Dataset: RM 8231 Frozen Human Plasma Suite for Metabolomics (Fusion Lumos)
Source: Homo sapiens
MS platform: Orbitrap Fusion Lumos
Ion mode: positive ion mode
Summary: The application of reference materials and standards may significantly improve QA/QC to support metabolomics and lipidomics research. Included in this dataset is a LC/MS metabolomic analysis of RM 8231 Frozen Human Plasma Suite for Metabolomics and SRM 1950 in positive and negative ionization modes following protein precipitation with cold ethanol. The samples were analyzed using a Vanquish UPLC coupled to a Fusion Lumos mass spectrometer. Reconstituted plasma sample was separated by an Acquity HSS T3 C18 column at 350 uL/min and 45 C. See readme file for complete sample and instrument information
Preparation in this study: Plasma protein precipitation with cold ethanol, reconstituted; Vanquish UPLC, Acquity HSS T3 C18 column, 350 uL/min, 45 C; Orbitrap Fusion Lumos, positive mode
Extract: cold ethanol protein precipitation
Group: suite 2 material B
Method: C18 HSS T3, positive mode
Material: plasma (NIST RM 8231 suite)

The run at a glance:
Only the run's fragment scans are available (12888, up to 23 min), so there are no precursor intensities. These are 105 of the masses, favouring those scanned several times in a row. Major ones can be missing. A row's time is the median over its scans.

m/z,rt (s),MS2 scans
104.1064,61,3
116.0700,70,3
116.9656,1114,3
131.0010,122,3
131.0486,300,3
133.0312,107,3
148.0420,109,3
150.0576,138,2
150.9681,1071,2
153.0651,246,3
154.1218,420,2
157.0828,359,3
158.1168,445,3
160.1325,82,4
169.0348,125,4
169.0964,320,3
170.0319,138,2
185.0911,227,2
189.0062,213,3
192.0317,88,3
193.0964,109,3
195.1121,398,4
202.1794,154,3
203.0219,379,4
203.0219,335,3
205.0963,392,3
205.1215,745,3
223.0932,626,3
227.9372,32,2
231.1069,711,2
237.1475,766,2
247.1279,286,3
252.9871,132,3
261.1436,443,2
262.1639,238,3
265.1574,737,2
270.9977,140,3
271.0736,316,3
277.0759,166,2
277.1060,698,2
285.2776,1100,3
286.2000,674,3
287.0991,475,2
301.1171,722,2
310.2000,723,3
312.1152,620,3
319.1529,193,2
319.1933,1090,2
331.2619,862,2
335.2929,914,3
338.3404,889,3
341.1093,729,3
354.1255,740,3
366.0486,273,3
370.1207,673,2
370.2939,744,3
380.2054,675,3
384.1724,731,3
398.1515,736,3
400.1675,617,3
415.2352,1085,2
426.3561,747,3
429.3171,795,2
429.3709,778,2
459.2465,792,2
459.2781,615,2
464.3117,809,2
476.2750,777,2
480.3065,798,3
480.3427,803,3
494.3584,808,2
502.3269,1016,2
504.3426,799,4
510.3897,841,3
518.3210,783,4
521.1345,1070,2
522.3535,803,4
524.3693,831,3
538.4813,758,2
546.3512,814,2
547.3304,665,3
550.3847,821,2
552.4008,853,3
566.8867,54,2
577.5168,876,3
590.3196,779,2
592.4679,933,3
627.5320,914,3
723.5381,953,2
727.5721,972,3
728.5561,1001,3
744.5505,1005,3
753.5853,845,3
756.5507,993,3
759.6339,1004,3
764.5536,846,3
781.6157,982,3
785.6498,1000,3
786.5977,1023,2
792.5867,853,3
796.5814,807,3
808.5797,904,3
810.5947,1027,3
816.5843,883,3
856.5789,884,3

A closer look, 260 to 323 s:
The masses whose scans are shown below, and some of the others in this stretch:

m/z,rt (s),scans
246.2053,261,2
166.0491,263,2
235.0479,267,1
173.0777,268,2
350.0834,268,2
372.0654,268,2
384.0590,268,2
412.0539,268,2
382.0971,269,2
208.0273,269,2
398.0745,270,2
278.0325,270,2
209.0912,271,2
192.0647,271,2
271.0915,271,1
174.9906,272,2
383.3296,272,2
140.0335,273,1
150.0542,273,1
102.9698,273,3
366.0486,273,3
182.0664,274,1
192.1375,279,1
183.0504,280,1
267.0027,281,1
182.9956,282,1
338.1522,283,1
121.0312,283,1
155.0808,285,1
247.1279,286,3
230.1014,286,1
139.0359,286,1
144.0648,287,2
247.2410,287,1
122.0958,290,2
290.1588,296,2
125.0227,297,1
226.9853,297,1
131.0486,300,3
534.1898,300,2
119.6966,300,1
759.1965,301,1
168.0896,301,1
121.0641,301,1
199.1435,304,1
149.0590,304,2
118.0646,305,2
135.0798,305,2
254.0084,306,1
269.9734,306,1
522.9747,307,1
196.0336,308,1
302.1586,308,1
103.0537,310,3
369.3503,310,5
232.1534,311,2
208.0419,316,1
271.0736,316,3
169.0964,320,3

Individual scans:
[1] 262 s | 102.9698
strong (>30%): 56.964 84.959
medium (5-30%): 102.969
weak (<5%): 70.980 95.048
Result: Probably not a sample metabolite as such: calcium adduct ion, CaCH3O3+. (p = 0.91)

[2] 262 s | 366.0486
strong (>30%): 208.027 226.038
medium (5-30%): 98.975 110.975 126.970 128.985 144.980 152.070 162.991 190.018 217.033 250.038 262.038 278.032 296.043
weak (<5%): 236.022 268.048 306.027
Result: Small ions: 152.070 C8H10NO2+. Formula candidates: C12H18NO8P2+ 0.27.

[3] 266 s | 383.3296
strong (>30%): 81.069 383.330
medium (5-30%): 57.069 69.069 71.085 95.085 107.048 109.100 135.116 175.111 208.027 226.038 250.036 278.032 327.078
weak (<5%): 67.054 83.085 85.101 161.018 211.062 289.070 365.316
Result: Fragments: 109.100 C8H13+, 95.085 C7H11+, 81.069 C6H9+, 71.085 C5H11+, 69.069 C5H9+, 57.069 C4H9+. Best ion formula, uncertain: C27H43O+. (p = 0.69).
Candidates for C27H42O [M+H]+, with the chance of each: 3,5-cholestadien-7-one, CC(C)CCCC(C)C1CCC2C3C(=O)C=C4C=CCCC4(C)C3CCC12C, p=0.15; CC(C)CCCC(C)C1CCC2C3CC=C4CC(O)C=CC4(C)C3=CCC12C, p=0.08; other, p=0.77

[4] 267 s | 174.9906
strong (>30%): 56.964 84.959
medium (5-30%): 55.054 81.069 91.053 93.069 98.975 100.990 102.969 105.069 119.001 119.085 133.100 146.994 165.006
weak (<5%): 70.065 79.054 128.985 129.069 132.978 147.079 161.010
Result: Losses from the precursor: C2H2O3 to 100.990.

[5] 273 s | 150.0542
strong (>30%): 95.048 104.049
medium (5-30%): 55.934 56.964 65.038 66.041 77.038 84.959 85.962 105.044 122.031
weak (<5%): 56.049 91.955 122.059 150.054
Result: Assigned ions: 104.049 C7H6N+, 95.048 C6H7O+, 77.038 C6H5+, 65.038 C5H5+. Composition C8H8NO2+; not identified further. (p = 0.94)

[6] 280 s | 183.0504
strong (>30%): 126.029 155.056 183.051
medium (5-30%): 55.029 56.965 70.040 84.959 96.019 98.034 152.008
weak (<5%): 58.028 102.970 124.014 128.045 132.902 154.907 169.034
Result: The precursor loses CO (carbon monoxide) to 155.056. Neutral formula C6H6N4O3 ([M+H]+); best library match 1-methyluric acid, SMILES Cn1c(=O)[nH]c2[nH]c(=O)[nH]c2c1=O.

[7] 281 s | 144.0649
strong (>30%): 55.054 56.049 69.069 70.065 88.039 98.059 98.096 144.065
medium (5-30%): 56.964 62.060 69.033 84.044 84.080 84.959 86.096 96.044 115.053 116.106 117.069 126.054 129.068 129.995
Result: Losses from the precursor: H2O to 126.054, CH2O2 to 98.059, C2H4O2 to 84.044, C2H2O3 to 70.065. Fragments: 98.059 C5H8NO+, 88.039 C3H6NO2+, 70.065 C4H8N+, 69.069 C5H9+. Composition C6H10NO3+; not identified further. (p = 0.95)

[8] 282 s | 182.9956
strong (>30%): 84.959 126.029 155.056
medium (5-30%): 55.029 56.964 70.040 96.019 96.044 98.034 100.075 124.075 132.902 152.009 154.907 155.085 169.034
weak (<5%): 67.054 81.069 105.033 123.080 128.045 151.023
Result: Small ions: 96.019 C3H2N3O+, 55.029 C2H3N2+.

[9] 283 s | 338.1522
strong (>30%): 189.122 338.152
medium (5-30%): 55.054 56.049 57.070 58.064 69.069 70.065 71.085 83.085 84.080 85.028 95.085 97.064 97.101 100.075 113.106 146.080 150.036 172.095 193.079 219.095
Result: Fragments: 189.122 C8H17N2O3+, 150.036 C8H8NS+, 113.106 C6H13N2+. Likely formula C16H23N3O3S ([M+H]+, ion C16H24N3O3S+). (p = 0.91)

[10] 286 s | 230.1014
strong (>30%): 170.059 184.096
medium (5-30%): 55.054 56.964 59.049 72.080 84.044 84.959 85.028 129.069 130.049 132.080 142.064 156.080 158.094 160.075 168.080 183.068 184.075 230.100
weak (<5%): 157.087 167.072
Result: Peaks explained: 184.096 C9H14NO3+, 85.028 C4H5O2+, 55.054 C4H7+. Composition C10H16NO5+; not identified further. (p = 1.00).
Candidates for C10H15NO5 [M+H]+, with the chance of each: CC(C)C(NC(=O)C1=COCCO1)C(=O)O, p=0.53; CC(C)C(NC(=O)C1CCC(=O)O1)C(=O)O (in silico), p=0.03; other, p=0.44

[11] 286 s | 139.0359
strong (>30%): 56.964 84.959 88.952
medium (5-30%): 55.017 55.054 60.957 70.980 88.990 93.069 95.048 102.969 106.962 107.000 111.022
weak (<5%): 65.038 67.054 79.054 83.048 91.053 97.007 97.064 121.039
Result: Small ions: 55.054 C4H7+, 55.017 C3H3O+.

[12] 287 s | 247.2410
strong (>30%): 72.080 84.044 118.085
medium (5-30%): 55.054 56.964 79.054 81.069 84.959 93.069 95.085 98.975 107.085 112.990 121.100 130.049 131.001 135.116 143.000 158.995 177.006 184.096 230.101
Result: Best ion formula, uncertain: C18H31+. Possibly formed in the source. Much of the strong signal is not assigned to this ion.

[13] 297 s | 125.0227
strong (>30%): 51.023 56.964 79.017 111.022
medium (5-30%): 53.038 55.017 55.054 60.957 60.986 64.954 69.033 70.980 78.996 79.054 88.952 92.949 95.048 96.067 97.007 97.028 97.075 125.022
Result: Peaks explained: 97.028 C5H5O2+, 79.017 C5H3O+, 69.033 C4H5O+, 51.023 C4H3+. Composition C6H5O3+; not identified further. (p = 0.94)

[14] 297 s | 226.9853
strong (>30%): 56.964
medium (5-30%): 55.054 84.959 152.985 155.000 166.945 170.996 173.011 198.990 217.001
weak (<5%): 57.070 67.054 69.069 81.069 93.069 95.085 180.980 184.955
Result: Probably not a sample metabolite as such: calcium adduct ion, CaC7H7O6+. (p = 0.53)

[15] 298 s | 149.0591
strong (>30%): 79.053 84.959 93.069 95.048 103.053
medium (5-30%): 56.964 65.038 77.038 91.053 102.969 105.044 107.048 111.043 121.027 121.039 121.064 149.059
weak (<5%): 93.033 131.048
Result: Fragments: 103.053 C8H7+, 95.048 C6H7O+, 93.069 C7H9+, 79.053 C6H7+. Composition C9H9O2+; not identified further. (p = 1.00).
Candidates, with the chance of each: 3-phenyllactic acid, O=C(O)C(O)Cc1ccccc1 as [M+H-H2O]+, p=0.26; 3-phenyloxetan-2-one, O=C1OCC1c1ccccc1 as [M+H]+, p=0.06; 3-Isochromanone, O=C1Cc2ccccc2CO1 as [M+H]+, p=0.06; other, p=0.62

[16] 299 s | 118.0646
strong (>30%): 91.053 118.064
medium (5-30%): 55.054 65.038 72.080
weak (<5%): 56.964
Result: Fragments: 91.053 C7H7+, 65.038 C5H5+. Best ion formula, uncertain: C8H8N+. (p = 0.68)

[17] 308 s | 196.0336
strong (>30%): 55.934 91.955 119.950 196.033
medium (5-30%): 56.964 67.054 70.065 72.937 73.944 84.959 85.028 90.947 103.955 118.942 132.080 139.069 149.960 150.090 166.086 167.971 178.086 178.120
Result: Reads as inorganic or metal-containing ion. (p = 0.80)

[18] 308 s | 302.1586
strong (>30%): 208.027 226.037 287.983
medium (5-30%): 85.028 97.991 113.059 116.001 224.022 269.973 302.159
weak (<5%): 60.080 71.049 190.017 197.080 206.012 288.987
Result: Composition C14H24NO6+; not identified further. This scan alone may not settle the call. Much of the strong signal is not assigned to this ion.

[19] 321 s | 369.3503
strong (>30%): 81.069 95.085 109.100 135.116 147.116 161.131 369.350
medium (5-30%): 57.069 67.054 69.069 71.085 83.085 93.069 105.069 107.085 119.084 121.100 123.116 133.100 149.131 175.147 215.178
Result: Peaks explained: 161.131 C12H17+, 147.116 C11H15+, 135.116 C10H15+, 109.100 C8H13+, 95.085 C7H11+, 81.069 C6H9+. Composition C27H45+; not identified further. (p = 1.00)

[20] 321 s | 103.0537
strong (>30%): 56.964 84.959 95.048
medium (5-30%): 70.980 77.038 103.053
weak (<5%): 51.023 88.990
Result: Best ion formula, uncertain: C8H7+. This spectrum alone may not be enough to confirm it. Much of the strong signal is not assigned to this ion.

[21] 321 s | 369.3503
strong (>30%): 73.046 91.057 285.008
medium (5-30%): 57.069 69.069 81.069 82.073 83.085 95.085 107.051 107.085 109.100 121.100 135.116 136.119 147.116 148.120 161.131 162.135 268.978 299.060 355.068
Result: Composition C27H45+; not identified further. This scan alone may not settle the call. Much of the strong signal is not assigned to this ion.

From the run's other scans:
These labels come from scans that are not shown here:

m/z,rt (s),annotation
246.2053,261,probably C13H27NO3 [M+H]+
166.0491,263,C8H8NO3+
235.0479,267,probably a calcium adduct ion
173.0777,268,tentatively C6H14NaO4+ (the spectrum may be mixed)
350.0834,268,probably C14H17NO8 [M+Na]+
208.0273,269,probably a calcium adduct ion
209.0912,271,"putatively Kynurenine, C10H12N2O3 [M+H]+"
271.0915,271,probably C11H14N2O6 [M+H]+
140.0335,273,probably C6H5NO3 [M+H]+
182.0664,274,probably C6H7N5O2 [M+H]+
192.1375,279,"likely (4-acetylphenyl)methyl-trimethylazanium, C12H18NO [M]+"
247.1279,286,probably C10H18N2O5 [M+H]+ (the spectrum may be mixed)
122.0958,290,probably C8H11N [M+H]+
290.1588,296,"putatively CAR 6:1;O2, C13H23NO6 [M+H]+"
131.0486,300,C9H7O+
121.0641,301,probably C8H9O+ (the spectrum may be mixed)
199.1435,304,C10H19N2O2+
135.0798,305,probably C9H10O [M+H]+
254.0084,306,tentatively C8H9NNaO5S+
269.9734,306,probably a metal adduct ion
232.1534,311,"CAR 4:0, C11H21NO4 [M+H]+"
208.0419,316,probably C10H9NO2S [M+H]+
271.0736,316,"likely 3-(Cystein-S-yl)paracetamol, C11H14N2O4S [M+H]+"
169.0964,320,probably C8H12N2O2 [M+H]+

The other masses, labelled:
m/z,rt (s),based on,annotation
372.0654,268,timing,probably [M+2Na-H]+ of the molecule that gives 350.0834 (C14H17NO8)
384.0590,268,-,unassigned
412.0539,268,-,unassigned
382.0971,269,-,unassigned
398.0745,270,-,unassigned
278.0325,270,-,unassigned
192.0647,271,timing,probably [M+H-NH3]+ of the molecule that gives 209.0912 (putatively Kynurenine)
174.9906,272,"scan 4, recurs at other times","unassigned (perhaps background, or a peak's tail)"
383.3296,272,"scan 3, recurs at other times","tentatively C27H43O+ (perhaps background, or a peak's tail)"
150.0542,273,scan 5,C8H8NO2+
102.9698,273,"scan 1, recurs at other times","probably a calcium adduct ion (perhaps background, or a peak's tail)"
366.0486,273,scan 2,unassigned
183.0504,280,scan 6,"putatively 1-methyluric acid, C6H6N4O3 [M+H]+"
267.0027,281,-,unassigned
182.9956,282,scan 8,unassigned
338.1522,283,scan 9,probably C16H23N3O3S [M+H]+
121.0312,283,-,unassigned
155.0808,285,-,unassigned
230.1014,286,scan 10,C10H16NO5+
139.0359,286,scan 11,unassigned
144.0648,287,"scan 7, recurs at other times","C6H10NO3+ (perhaps background, or a peak's tail)"
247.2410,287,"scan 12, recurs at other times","tentatively C18H31+ (the spectrum may be mixed) (perhaps background, or a peak's tail)"
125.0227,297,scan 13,C6H5O3+
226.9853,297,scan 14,probably a calcium adduct ion
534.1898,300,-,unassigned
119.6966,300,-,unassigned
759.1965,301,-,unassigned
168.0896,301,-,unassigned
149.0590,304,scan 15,C9H9O2+
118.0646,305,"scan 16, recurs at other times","tentatively C8H8N+ (perhaps background, or a peak's tail)"
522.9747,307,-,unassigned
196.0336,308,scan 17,probably an inorganic or metal-containing ion
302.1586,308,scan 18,probably C14H24NO6+ (the spectrum may be mixed)
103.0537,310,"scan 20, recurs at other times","tentatively C8H7+ (the spectrum may be mixed) (perhaps background, or a peak's tail)"
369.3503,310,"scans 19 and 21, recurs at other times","C27H45+ (perhaps background, or a peak's tail)"

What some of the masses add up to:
- At 268 s, 2 masses probably come from one molecule, C14H17NO8: 350.0834 [M+Na]+ and 372.0654 [M+2Na-H]+.
- At 271 s, 2 masses probably come from one molecule, putatively Kynurenine (C10H12N2O3): 209.0912 [M+H]+ and 192.0647 [M+H-NH3]+.